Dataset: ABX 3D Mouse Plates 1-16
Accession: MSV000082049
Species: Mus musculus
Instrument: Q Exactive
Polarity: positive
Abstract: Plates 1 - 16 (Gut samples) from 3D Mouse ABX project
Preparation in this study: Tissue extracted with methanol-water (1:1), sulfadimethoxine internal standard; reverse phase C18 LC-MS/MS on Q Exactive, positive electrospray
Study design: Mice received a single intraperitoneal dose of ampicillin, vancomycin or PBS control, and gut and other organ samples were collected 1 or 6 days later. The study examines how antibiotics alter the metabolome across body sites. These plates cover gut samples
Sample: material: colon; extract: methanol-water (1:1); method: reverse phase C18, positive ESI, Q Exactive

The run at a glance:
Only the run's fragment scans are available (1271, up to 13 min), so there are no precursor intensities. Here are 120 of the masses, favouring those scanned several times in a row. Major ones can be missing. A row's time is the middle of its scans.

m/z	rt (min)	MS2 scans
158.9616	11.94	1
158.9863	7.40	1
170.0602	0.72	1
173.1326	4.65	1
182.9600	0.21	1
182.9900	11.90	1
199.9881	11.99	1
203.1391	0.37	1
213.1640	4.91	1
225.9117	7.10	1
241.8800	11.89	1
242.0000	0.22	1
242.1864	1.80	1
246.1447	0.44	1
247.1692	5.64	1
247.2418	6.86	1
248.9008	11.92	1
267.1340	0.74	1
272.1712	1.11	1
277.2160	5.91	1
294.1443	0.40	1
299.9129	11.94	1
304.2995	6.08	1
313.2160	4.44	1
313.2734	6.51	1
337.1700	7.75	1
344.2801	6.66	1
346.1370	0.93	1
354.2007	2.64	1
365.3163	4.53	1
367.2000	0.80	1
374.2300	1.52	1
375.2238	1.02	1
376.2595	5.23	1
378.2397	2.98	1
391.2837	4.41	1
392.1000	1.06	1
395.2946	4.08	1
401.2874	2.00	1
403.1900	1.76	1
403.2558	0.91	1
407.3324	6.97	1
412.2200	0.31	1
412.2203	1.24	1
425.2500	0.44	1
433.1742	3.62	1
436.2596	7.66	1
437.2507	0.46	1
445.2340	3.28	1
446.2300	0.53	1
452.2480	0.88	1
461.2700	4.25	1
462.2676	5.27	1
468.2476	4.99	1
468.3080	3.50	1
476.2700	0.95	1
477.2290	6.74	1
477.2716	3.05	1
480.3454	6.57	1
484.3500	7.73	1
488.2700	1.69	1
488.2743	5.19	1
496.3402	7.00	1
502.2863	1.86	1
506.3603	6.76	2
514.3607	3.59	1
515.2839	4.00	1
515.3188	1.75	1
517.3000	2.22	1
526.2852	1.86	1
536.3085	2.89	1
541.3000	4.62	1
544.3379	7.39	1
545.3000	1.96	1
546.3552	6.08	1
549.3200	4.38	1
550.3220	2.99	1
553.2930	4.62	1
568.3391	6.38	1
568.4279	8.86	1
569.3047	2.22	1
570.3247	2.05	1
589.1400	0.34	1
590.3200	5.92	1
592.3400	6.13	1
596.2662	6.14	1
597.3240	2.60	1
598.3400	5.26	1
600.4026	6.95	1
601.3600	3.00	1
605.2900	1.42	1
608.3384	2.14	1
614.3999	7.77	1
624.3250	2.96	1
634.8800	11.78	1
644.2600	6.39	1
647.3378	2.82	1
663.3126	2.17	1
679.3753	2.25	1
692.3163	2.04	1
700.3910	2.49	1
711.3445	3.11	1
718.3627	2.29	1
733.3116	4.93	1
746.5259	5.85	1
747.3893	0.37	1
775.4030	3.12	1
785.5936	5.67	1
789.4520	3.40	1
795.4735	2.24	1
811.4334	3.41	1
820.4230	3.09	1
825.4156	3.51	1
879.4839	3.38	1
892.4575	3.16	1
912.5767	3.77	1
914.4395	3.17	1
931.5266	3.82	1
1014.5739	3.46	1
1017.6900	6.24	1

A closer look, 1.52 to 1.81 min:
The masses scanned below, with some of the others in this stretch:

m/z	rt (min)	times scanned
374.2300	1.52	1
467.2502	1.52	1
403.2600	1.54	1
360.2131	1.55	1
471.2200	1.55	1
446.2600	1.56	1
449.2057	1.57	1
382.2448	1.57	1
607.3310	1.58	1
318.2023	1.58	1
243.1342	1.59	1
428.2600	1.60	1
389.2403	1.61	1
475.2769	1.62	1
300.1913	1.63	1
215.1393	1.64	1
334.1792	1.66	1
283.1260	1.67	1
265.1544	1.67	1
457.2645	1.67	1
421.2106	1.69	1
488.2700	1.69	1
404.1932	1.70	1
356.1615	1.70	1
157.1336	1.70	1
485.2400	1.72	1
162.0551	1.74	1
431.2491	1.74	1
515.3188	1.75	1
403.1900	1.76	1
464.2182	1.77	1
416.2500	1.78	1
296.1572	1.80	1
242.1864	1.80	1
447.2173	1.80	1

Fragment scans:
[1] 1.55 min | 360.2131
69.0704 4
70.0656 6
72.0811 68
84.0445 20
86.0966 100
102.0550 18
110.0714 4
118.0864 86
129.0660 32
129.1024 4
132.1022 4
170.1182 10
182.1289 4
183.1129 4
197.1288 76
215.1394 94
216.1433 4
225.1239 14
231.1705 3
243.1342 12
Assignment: Tentatively Glu-Ile-Val, CCC(C)C(NC(=O)C(N)CCC(=O)O)C(=O)NC(C(=O)O)C(C)C or a related isomer (C16H29N3O6, [M+H]+).
Fragment ions: 70.0656 C4H8N+ | 72.0811 C4H10N+ | 84.0445 C4H6NO+ | 86.0966 C5H12N+ | 102.0550 C4H8NO2+ | 110.0714 C5H8N3+ | 118.0864 C5H12NO2+ | 129.0660 C5H9N2O2+ | 129.1024 C6H13N2O+ | 170.1182 C9H16NO2+ | 197.1288 C10H17N2O2+ | 215.1394 C10H19N2O3+ | 225.1239 C11H17N2O3+ | 243.1342 C11H19N2O4+
Ranked candidates for C16H29N3O6 [M+H]+: Glu-Ile-Val, CCC(C)C(NC(=O)C(N)CCC(=O)O)C(=O)NC(C(=O)O)C(C)C, p=0.34 | Glu-Leu-Val, CC(C)CC(NC(=O)C(N)CCC(=O)O)C(=O)NC(C(=O)O)C(C)C, p=0.09 | something else, p=0.57

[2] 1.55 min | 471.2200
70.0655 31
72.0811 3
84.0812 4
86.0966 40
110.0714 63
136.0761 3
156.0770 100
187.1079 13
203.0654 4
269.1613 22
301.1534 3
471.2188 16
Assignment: Likely formula C19H30N6O8 ([M+H]+, ion C19H31N6O8+).
Fragment ions: 70.0655 C4H8N+ | 86.0966 C5H12N+ | 110.0714 C5H8N3+ | 156.0770 C6H10N3O2+ | 187.1079 C8H15N2O3+ | 471.2188 C19H31N6O8+ precursor
Ranked candidates for C19H30N6O8 [M+H]+: CC(C)CC(NC(=O)C(CC(=O)O)NC(=O)C(N)CO)C(=O)NC(Cc1cnc[nH]1)C(=O)O (in silico), p=0.05 | CCC(C)C(NC(=O)C(CC(=O)O)NC(=O)C(N)CO)C(=O)NC(Cc1cnc[nH]1)C(=O)O (in silico), p=0.05 | something else, p=0.90

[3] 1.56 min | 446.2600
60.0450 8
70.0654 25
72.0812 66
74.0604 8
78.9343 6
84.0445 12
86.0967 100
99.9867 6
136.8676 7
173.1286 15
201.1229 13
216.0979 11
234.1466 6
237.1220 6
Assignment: Likely formula C19H35N5O7 ([M+H]+, ion C19H36N5O7+). This scan alone may not settle the call.
Fragment ions: 60.0450 C2H6NO+ | 70.0654 C4H8N+ | 72.0812 C4H10N+ | 74.0604 C3H8NO+ | 84.0445 C4H6NO+ | 86.0967 C5H12N+ | 173.1286 C8H17N2O2+ | 201.1229 C9H17N2O3+ | 216.0979 C8H14N3O4+
Ranked candidates for C19H35N5O7 [M+H]+: CC(C)CC(NC(=O)C(CO)NC(=O)C(CCC(N)=O)NC(=O)C(N)C(C)C)C(=O)O (in silico), p=0.08 | CCC(C)C(NC(=O)C(CO)NC(=O)C(CCC(N)=O)NC(=O)C(N)C(C)C)C(=O)O (in silico), p=0.04 | something else, p=0.88

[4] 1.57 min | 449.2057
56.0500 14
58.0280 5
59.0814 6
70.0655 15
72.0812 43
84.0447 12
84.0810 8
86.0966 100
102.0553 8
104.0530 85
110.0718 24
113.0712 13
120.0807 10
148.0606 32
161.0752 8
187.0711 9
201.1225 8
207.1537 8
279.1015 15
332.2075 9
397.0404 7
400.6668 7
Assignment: Likely formula C18H32N4O7S ([M+H]+, ion C18H33N4O7S+).
Fragment ions: 56.0500 C3H6N+ | 58.0280 C2H4NO+ | 70.0655 C4H8N+ | 72.0812 C4H10N+ | 84.0447 C4H6NO+ | 84.0810 C5H10N+ | 86.0966 C5H12N+ | 102.0553 C4H8NO2+ | 104.0530 C4H10NS+ | 110.0718 C5H8N3+ | 113.0712 C5H9N2O+ | 120.0807 C8H10N+ | 148.0606 C5H10NO4+ | 161.0752 C6H13N2OS+ | 187.0711 C7H11N2O4+ | 207.1537 C9H23N2OS+ | 279.1015 C10H19N2O5S+ | 332.2075 C16H30NO6+
Ranked candidates for C18H32N4O7S [M+H]+: CSCCC(NC(=O)CNC(=O)C(N)CC(C)C)C(=O)NC(CCC(=O)O)C(=O)O (in silico), p=0.16 | CCC(C)C(N)C(=O)NCC(=O)NC(CCSC)C(=O)NC(CCC(=O)O)C(=O)O (in silico), p=0.04 | something else, p=0.80

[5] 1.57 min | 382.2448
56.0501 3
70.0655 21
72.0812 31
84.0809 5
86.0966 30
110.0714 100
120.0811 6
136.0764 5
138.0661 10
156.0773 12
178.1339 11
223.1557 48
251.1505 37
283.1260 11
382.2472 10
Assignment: Tentatively CCC(C)C(NC(=O)C(Cc1cnc[nH]1)NC(=O)C(N)CC(C)C)C(=O)O or a related isomer (C18H31N5O4, [M+H]+).
Fragment ions: 70.0655 C4H8N+ | 72.0812 C4H10N+ | 84.0809 C5H10N+ | 86.0966 C5H12N+ | 110.0714 C5H8N3+ | 120.0811 C8H10N+ | 136.0764 C8H10NO+ | 138.0661 C6H8N3O+ | 156.0773 C6H10N3O2+ | 178.1339 C10H16N3+ | 223.1557 C11H19N4O+ | 251.1505 C12H19N4O2+ | 382.2472 C18H32N5O4+ precursor

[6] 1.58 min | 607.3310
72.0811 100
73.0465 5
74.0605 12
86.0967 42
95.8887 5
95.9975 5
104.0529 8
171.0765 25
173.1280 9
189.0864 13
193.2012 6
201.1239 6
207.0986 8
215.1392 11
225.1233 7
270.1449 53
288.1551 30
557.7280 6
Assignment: Likely formula C25H46N6O11 ([M+H]+, ion C25H47N6O11+).
Fragment ions: 72.0811 C4H10N+ | 74.0605 C3H8NO+ | 86.0967 C5H12N+ | 171.0765 C7H11N2O3+ | 173.1280 C8H17N2O2+ | 201.1239 C9H17N2O3+ | 215.1392 C10H19N2O3+ | 225.1233 C11H17N2O3+ | 270.1449 C12H20N3O4+ | 288.1551 C12H22N3O5+

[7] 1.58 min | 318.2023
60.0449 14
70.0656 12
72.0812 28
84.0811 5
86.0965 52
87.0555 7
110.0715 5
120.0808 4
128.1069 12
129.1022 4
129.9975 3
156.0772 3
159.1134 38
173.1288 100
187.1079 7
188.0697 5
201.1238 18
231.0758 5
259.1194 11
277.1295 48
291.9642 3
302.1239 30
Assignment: Likely formula C14H27N3O5 ([M+H]+, ion C14H28N3O5+). Class: Carboxylic acids and derivatives.
Fragment ions: 60.0449 C2H6NO+ | 70.0656 C4H8N+ | 72.0812 C4H10N+ | 84.0811 C5H10N+ | 86.0965 C5H12N+ | 87.0555 C3H7N2O+ | 110.0715 C5H8N3+ | 128.1069 C7H14NO+ | 129.1022 C6H13N2O+ | 159.1134 C7H15N2O2+ | 173.1288 C8H17N2O2+ | 187.1079 C8H15N2O3+ | 201.1238 C9H17N2O3+
Ranked candidates for C14H27N3O5 [M+H]+: Ser-Val-Ile, CCC(C)C(NC(=O)C(NC(=O)C(N)CO)C(C)C)C(=O)O, p=0.20 | Ser-Val-Leu, CC(C)CC(NC(=O)C(NC(=O)C(N)CO)C(C)C)C(=O)O, p=0.15 | Ser-Leu-Val, CC(C)CC(NC(=O)C(N)CO)C(=O)NC(C(=O)O)C(C)C, p=0.07 | something else, p=0.58

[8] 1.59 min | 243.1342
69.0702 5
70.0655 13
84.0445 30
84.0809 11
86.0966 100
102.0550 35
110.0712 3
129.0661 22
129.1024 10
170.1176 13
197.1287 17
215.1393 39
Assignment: Likely formula C11H18N2O4 ([M+H]+, ion C11H19N2O4+).
Fragment ions: 69.0702 C5H9+ | 70.0655 C4H8N+ | 84.0445 C4H6NO+ | 84.0809 C5H10N+ | 86.0966 C5H12N+ | 102.0550 C4H8NO2+ | 129.0661 C5H9N2O2+ | 129.1024 C6H13N2O+ | 170.1176 C9H16NO2+ | 197.1287 C10H17N2O2+ | 215.1393 C10H19N2O3+

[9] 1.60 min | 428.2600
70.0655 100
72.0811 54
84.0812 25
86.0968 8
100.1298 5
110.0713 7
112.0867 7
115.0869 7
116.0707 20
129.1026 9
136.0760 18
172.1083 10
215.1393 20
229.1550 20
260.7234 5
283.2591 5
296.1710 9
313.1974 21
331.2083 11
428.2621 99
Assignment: Likely formula C18H33N7O5 ([M+H]+, ion C18H34N7O5+).
Fragment ions: 70.0655 C4H8N+ | 72.0811 C4H10N+ | 84.0812 C5H10N+ | 86.0968 C5H12N+ | 110.0713 C5H8N3+ | 112.0867 C5H10N3+ | 115.0869 C5H11N2O+ | 116.0707 C5H10NO2+ | 129.1026 C6H13N2O+ | 136.0760 C8H10NO+ | 172.1083 C7H14N3O2+ | 215.1393 C10H19N2O3+ | 229.1550 C11H21N2O3+ | 296.1710 C13H22N5O3+ | 313.1974 C13H25N6O3+ | 331.2083 C13H27N6O4+ | 428.2621 C18H34N7O5+ precursor
Ranked candidates for C18H33N7O5 [M+H]+: CC(C)C(N)C(=O)NCC(=O)NC(CCCNC(=N)N)C(=O)N1CCCC1C(=O)O (in silico), p=0.10 | something else, p=0.90

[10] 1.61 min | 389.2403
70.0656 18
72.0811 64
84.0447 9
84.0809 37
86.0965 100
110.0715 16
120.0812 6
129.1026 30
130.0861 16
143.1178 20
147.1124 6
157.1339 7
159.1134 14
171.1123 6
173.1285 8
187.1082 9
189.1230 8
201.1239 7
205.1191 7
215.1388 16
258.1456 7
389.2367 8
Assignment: Likely formula C17H32N4O6 ([M+H]+, ion C17H33N4O6+).
Fragment ions: 70.0656 C4H8N+ | 72.0811 C4H10N+ | 84.0447 C4H6NO+ | 84.0809 C5H10N+ | 86.0965 C5H12N+ | 110.0715 C5H8N3+ | 120.0812 C8H10N+ | 129.1026 C6H13N2O+ | 130.0861 C6H12NO2+ | 143.1178 C7H15N2O+ | 147.1124 C6H15N2O2+ | 157.1339 C8H17N2O+ | 159.1134 C7H15N2O2+ | 171.1123 C8H15N2O2+ | 173.1285 C8H17N2O2+ | 187.1082 C8H15N2O3+ | 189.1230 C8H17N2O3+ | 201.1239 C9H17N2O3+ | 205.1191 C8H17N2O4+ | 215.1388 C10H19N2O3+ | 258.1456 C11H20N3O4+ | 389.2367 C17H33N4O6+ precursor

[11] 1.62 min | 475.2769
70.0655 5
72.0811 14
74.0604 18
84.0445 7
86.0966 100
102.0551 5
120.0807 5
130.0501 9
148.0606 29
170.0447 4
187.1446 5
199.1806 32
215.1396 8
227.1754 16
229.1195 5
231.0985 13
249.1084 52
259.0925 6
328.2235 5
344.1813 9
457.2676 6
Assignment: Likely formula C21H38N4O8 ([M+H]+, ion C21H39N4O8+).
Fragment ions: 70.0655 C4H8N+ | 72.0811 C4H10N+ | 74.0604 C3H8NO+ | 84.0445 C4H6NO+ | 86.0966 C5H12N+ | 102.0551 C4H8NO2+ | 120.0807 C8H10N+ | 130.0501 C5H8NO3+ | 148.0606 C5H10NO4+ | 170.0447 C7H8NO4+ | 187.1446 C9H19N2O2+ | 199.1806 C11H23N2O+ | 215.1396 C10H19N2O3+ | 227.1754 C12H23N2O2+ | 229.1195 C10H17N2O4+ | 231.0985 C9H15N2O5+ | 249.1084 C9H17N2O6+ | 259.0925 C10H15N2O6+ | 328.2235 C16H30N3O4+ | 344.1813 C15H26N3O6+ | 457.2676 C21H37N4O7+
Ranked candidates for C21H38N4O8 [M+H]+: CCC(C)C(N)C(=O)NC(CC(C)C)C(=O)NC(C(=O)NC(CCC(=O)O)C(=O)O)C(C)O, p=0.14 | CCC(C)C(N)C(=O)NC(C(=O)NC(C(=O)NC(CCC(=O)O)C(=O)O)C(C)O)C(C)CC (in silico), p=0.08 | CCC(C)C(NC(=O)C(N)CC(C)C)C(=O)NC(C(=O)NC(CCC(=O)O)C(=O)O)C(C)O (in silico), p=0.03 | something else, p=0.75

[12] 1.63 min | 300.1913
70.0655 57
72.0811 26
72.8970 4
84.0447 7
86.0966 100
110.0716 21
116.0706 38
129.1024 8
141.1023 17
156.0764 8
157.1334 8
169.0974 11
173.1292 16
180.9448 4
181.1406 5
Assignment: Likely formula C14H25N3O4 ([M+H]+, ion C14H26N3O4+).
Fragment ions: 70.0655 C4H8N+ | 72.0811 C4H10N+ | 84.0447 C4H6NO+ | 86.0966 C5H12N+ | 110.0716 C5H8N3+ | 116.0706 C5H10NO2+ | 129.1024 C6H13N2O+ | 141.1023 C7H13N2O+ | 156.0764 C6H10N3O2+ | 157.1334 C8H17N2O+ | 169.0974 C8H13N2O2+ | 173.1292 C8H17N2O2+
Ranked candidates for C14H25N3O4 [M+H]+: Ala-Ile-Pro, CCC(C)C(NC(=O)C(C)N)C(=O)N1CCCC1C(=O)O, p=0.18 | Ile-Ala-Pro, CCC(C)C(N)C(=O)NC(C)C(=O)N1CCCC1C(=O)O, p=0.07 | Leu-Ala-Pro, CC(C)CC(N)C(=O)NC(C)C(=O)N1CCCC1C(=O)O, p=0.06 | something else, p=0.69

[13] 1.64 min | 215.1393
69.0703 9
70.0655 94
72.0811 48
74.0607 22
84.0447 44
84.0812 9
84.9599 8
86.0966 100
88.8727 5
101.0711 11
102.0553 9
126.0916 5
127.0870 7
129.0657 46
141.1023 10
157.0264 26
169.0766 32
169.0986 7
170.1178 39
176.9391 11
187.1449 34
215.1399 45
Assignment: Ion formula C10H19N2O3+; adduct and structure open.
Fragment ions: 69.0703 C5H9+ | 70.0655 C4H8N+ | 72.0811 C4H10N+ | 74.0607 C3H8NO+ | 84.0447 C4H6NO+ | 84.0812 C5H10N+ | 86.0966 C5H12N+ | 101.0711 C4H9N2O+ | 102.0553 C4H8NO2+ | 126.0916 C7H12NO+ | 127.0870 C6H11N2O+ | 129.0657 C5H9N2O2+ | 141.1023 C7H13N2O+ | 170.1178 C9H16NO2+ | 187.1449 C9H19N2O2+ | 215.1399 C10H19N2O3+ precursor

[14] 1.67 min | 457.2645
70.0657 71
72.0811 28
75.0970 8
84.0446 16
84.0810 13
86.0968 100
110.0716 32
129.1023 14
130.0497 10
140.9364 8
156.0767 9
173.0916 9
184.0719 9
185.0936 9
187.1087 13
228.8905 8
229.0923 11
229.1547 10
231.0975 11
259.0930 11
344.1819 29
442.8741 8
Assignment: Comes out with scan 11, and together they fit one molecule, C21H38N4O8, as [M+H]+ there and [M+H-H2O]+ here. So this ion is probably C21H37N4O7+.
Fragment ions: 70.0657 C4H8N+ | 72.0811 C4H10N+ | 84.0446 C4H6NO+ | 84.0810 C5H10N+ | 86.0968 C5H12N+ | 110.0716 C5H8N3+ | 129.1023 C6H13N2O+ | 130.0497 C5H8NO3+ | 156.0767 C6H10N3O2+ | 173.0916 C7H13N2O3+ | 184.0719 C7H10N3O3+ | 187.1087 C8H15N2O3+ | 229.1547 C11H21N2O3+ | 231.0975 C9H15N2O5+ | 259.0930 C10H15N2O6+ | 344.1819 C15H26N3O6+

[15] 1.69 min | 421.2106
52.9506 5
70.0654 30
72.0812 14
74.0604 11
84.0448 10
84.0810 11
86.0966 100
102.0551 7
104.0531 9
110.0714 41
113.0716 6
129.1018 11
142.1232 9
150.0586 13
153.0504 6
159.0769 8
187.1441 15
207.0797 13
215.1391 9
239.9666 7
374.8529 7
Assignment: Best ion formula, uncertain: C17H33N4O6S+.
Fragment ions: 70.0654 C4H8N+ | 72.0812 C4H10N+ | 74.0604 C3H8NO+ | 84.0448 C4H6NO+ | 84.0810 C5H10N+ | 86.0966 C5H12N+ | 102.0551 C4H8NO2+ | 104.0531 C4H10NS+ | 110.0714 C5H8N3+ | 113.0716 C5H9N2O+ | 129.1018 C6H13N2O+ | 142.1232 C8H16NO+ | 150.0586 C5H12NO2S+ | 153.0504 C3H9N2O5+ | 159.0769 C6H11N2O3+ | 187.1441 C9H19N2O2+ | 207.0797 C7H15N2O3S+ | 215.1391 C10H19N2O3+

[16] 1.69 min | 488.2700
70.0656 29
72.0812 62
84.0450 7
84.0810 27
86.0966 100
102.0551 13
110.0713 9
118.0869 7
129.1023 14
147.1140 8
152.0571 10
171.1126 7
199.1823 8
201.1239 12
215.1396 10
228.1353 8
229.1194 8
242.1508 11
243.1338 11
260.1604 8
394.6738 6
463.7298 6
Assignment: Best ion formula, uncertain: C21H38N5O8+.
Fragment ions: 70.0656 C4H8N+ | 72.0812 C4H10N+ | 84.0450 C4H6NO+ | 84.0810 C5H10N+ | 86.0966 C5H12N+ | 102.0551 C4H8NO2+ | 110.0713 C5H8N3+ | 118.0869 C5H12NO2+ | 129.1023 C6H13N2O+ | 147.1140 C6H15N2O2+ | 152.0571 C5H6N5O+ | 171.1126 C8H15N2O2+ | 201.1239 C9H17N2O3+ | 215.1396 C10H19N2O3+ | 228.1353 C10H18N3O3+ | 229.1194 C10H17N2O4+ | 242.1508 C11H20N3O3+ | 243.1338 C11H19N2O4+ | 260.1604 C11H22N3O4+

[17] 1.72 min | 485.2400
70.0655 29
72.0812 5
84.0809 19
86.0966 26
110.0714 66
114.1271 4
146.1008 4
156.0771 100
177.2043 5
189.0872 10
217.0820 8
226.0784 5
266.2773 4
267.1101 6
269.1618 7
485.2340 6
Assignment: Low-mass fragments fit 156.0771 C6H10N3O2+, 110.0714 C5H8N3+, 86.0966 C5H12N+, 84.0809 C5H10N+, 72.0812 C4H10N+, 70.0655 C4H8N+. Possible markers: 110.0714 (histidine immonium), 86.0966 (leucine or isoleucine immonium), 84.0809 (lysine or pipecolate immonium). Ranked ion formulas (unconfirmed): C25H33N4O6+, score 0.18. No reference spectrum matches.

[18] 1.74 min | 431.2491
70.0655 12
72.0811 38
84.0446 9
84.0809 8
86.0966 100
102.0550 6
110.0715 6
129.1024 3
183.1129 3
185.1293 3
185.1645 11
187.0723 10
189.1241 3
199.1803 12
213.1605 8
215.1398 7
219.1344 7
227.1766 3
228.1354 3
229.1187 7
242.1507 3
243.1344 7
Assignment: Tentatively CCC(C)C(N)C(=O)NC(C)C(=O)NC(C(=O)NC(CCC(=O)O)C(=O)O)C(C)C or a related isomer (C19H34N4O7, [M+H]+).
Fragment ions: 70.0655 C4H8N+ | 72.0811 C4H10N+ | 84.0446 C4H6NO+ | 84.0809 C5H10N+ | 86.0966 C5H12N+ | 102.0550 C4H8NO2+ | 110.0715 C5H8N3+ | 185.1645 C10H21N2O+ | 187.0723 C7H11N2O4+ | 199.1803 C11H23N2O+ | 213.1605 C11H21N2O2+ | 215.1398 C10H19N2O3+ | 219.1344 C9H19N2O4+ | 229.1187 C10H17N2O4+ | 243.1344 C11H19N2O4+

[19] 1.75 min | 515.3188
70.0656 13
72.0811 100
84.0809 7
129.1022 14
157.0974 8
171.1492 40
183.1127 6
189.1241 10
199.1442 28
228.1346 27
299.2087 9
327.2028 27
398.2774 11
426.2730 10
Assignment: Likely formula C23H42N6O7 ([M+H]+, ion C23H43N6O7+). Class: Carboxylic acids and derivatives.
Fragment ions: 70.0656 C4H8N+ | 72.0811 C4H10N+ | 84.0809 C5H10N+ | 129.1022 C6H13N2O+ | 157.0974 C7H13N2O2+ | 171.1492 C9H19N2O+ | 183.1127 C9H15N2O2+ | 189.1241 C8H17N2O3+ | 199.1442 C10H19N2O2+ | 228.1346 C10H18N3O3+ | 299.2087 C14H27N4O3+ | 327.2028 C15H27N4O4+ | 398.2774 C19H36N5O4+ | 426.2730 C20H36N5O5+
Ranked candidates for C23H42N6O7 [M+H]+: CC(NC(=O)C(NC(=O)C(C)NC(=O)CNC(=O)C(NC(=O)C(N)C(C)C)C(C)C)C(C)C)C(=O)O (in silico), p=0.13 | something else, p=0.87

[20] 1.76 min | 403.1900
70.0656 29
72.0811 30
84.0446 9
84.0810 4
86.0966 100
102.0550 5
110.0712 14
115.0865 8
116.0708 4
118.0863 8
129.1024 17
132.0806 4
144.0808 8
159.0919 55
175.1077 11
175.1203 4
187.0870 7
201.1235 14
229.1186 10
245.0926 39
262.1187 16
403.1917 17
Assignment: Low-mass fragments fit 159.0919 C10H11N2+, 144.0808 C10H10N+, 129.1024 C6H13N2O+, 118.0863 C5H12NO2+, 115.0865 C5H11N2O+, 110.0712 C5H8N3+, 86.0966 C5H12N+, 84.0446 C4H6NO+, 72.0811 C4H10N+, 70.0656 C4H8N+. Possible markers: 159.0919 (tryptophan immonium), 86.0966 (leucine or isoleucine immonium), 70.0656 (proline immonium). No confident formula. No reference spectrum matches.

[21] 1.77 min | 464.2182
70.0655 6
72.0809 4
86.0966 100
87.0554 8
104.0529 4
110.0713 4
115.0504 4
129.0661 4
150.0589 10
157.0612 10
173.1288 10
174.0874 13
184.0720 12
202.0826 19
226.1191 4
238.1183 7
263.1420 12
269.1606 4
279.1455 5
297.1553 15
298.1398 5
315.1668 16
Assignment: Likely formula C18H33N5O7S ([M+H]+, ion C18H34N5O7S+).
Fragment ions: 70.0655 C4H8N+ | 86.0966 C5H12N+ | 87.0554 C3H7N2O+ | 104.0529 C4H10NS+ | 110.0713 C5H8N3+ | 115.0504 C4H7N2O2+ | 129.0661 C5H9N2O2+ | 150.0589 C5H12NO2S+ | 157.0612 C6H9N2O3+ | 173.1288 C8H17N2O2+ | 174.0874 C6H12N3O3+ | 184.0720 C7H10N3O3+ | 202.0826 C7H12N3O4+ | 226.1191 C10H16N3O3+ | 238.1183 C11H16N3O3+ | 263.1420 C11H23N2O3S+ | 297.1553 C13H21N4O4+ | 298.1398 C13H20N3O5+ | 315.1668 C13H23N4O5+
Ranked candidates for C18H33N5O7S [M+H]+: CCC(C)C(NC(=O)C(CO)NC(=O)C(N)CC(N)=O)C(=O)NC(CCSC)C(=O)O (in silico), p=0.10 | CSCCC(NC(=O)C(CC(C)C)NC(=O)C(CO)NC(=O)C(N)CC(N)=O)C(=O)O (in silico), p=0.06 | something else, p=0.84

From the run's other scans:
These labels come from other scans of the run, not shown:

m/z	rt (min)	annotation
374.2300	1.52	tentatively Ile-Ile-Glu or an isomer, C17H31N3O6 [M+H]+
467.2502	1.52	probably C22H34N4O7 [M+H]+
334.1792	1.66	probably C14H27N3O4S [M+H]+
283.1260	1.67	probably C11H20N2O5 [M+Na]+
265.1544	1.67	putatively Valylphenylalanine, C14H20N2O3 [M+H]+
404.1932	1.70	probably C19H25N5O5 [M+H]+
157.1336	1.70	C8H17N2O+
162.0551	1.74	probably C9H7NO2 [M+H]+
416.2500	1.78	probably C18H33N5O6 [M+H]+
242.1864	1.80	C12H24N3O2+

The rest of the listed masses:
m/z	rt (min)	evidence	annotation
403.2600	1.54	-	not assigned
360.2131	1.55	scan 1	tentatively Glu-Ile-Val or an isomer, C16H29N3O6 [M+H]+
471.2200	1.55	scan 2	probably C19H30N6O8 [M+H]+
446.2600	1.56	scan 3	probably C19H35N5O7 [M+H]+
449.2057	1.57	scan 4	probably C18H32N4O7S [M+H]+
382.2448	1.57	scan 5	tentatively CCC(C)C(NC(=O)C(Cc1cnc[nH]1)NC(=O)C(N)CC(C)C)C(=O)O or an isomer, C18H31N5O4 [M+H]+
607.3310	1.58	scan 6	probably C25H46N6O11 [M+H]+
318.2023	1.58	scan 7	probably C14H27N3O5 [M+H]+
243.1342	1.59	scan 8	probably C11H18N2O4 [M+H]+
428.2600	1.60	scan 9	probably C18H33N7O5 [M+H]+
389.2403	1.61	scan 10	probably C17H32N4O6 [M+H]+
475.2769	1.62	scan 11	probably C21H38N4O8 [M+H]+
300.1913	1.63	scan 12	probably C14H25N3O4 [M+H]+
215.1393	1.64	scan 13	C10H19N2O3+
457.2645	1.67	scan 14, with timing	probably [M+H-H2O]+ of the molecule that gives 475.2769 (C21H38N4O8)
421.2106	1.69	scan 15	tentatively C17H33N4O6S+
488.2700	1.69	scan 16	tentatively C21H38N5O8+
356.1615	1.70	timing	probably [M+Na]+ of the molecule that gives 334.1792 (C14H27N3O4S)
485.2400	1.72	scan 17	not assigned
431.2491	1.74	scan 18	tentatively CCC(C)C(N)C(=O)NC(C)C(=O)NC(C(=O)NC(CCC(=O)O)C(=O)O)C(C)C or an isomer, C19H34N4O7 [M+H]+
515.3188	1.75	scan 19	probably C23H42N6O7 [M+H]+
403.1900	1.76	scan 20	not assigned
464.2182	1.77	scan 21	probably C18H33N5O7S [M+H]+
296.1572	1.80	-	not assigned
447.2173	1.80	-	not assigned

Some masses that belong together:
- At 1.62 min, 2 masses probably come from one molecule, C21H38N4O8: 475.2769 [M+H]+ and 457.2645 [M+H-H2O]+.
- At 1.66 min, 2 masses probably come from one molecule, C14H27N3O4S: 334.1792 [M+H]+ and 356.1615 [M+Na]+.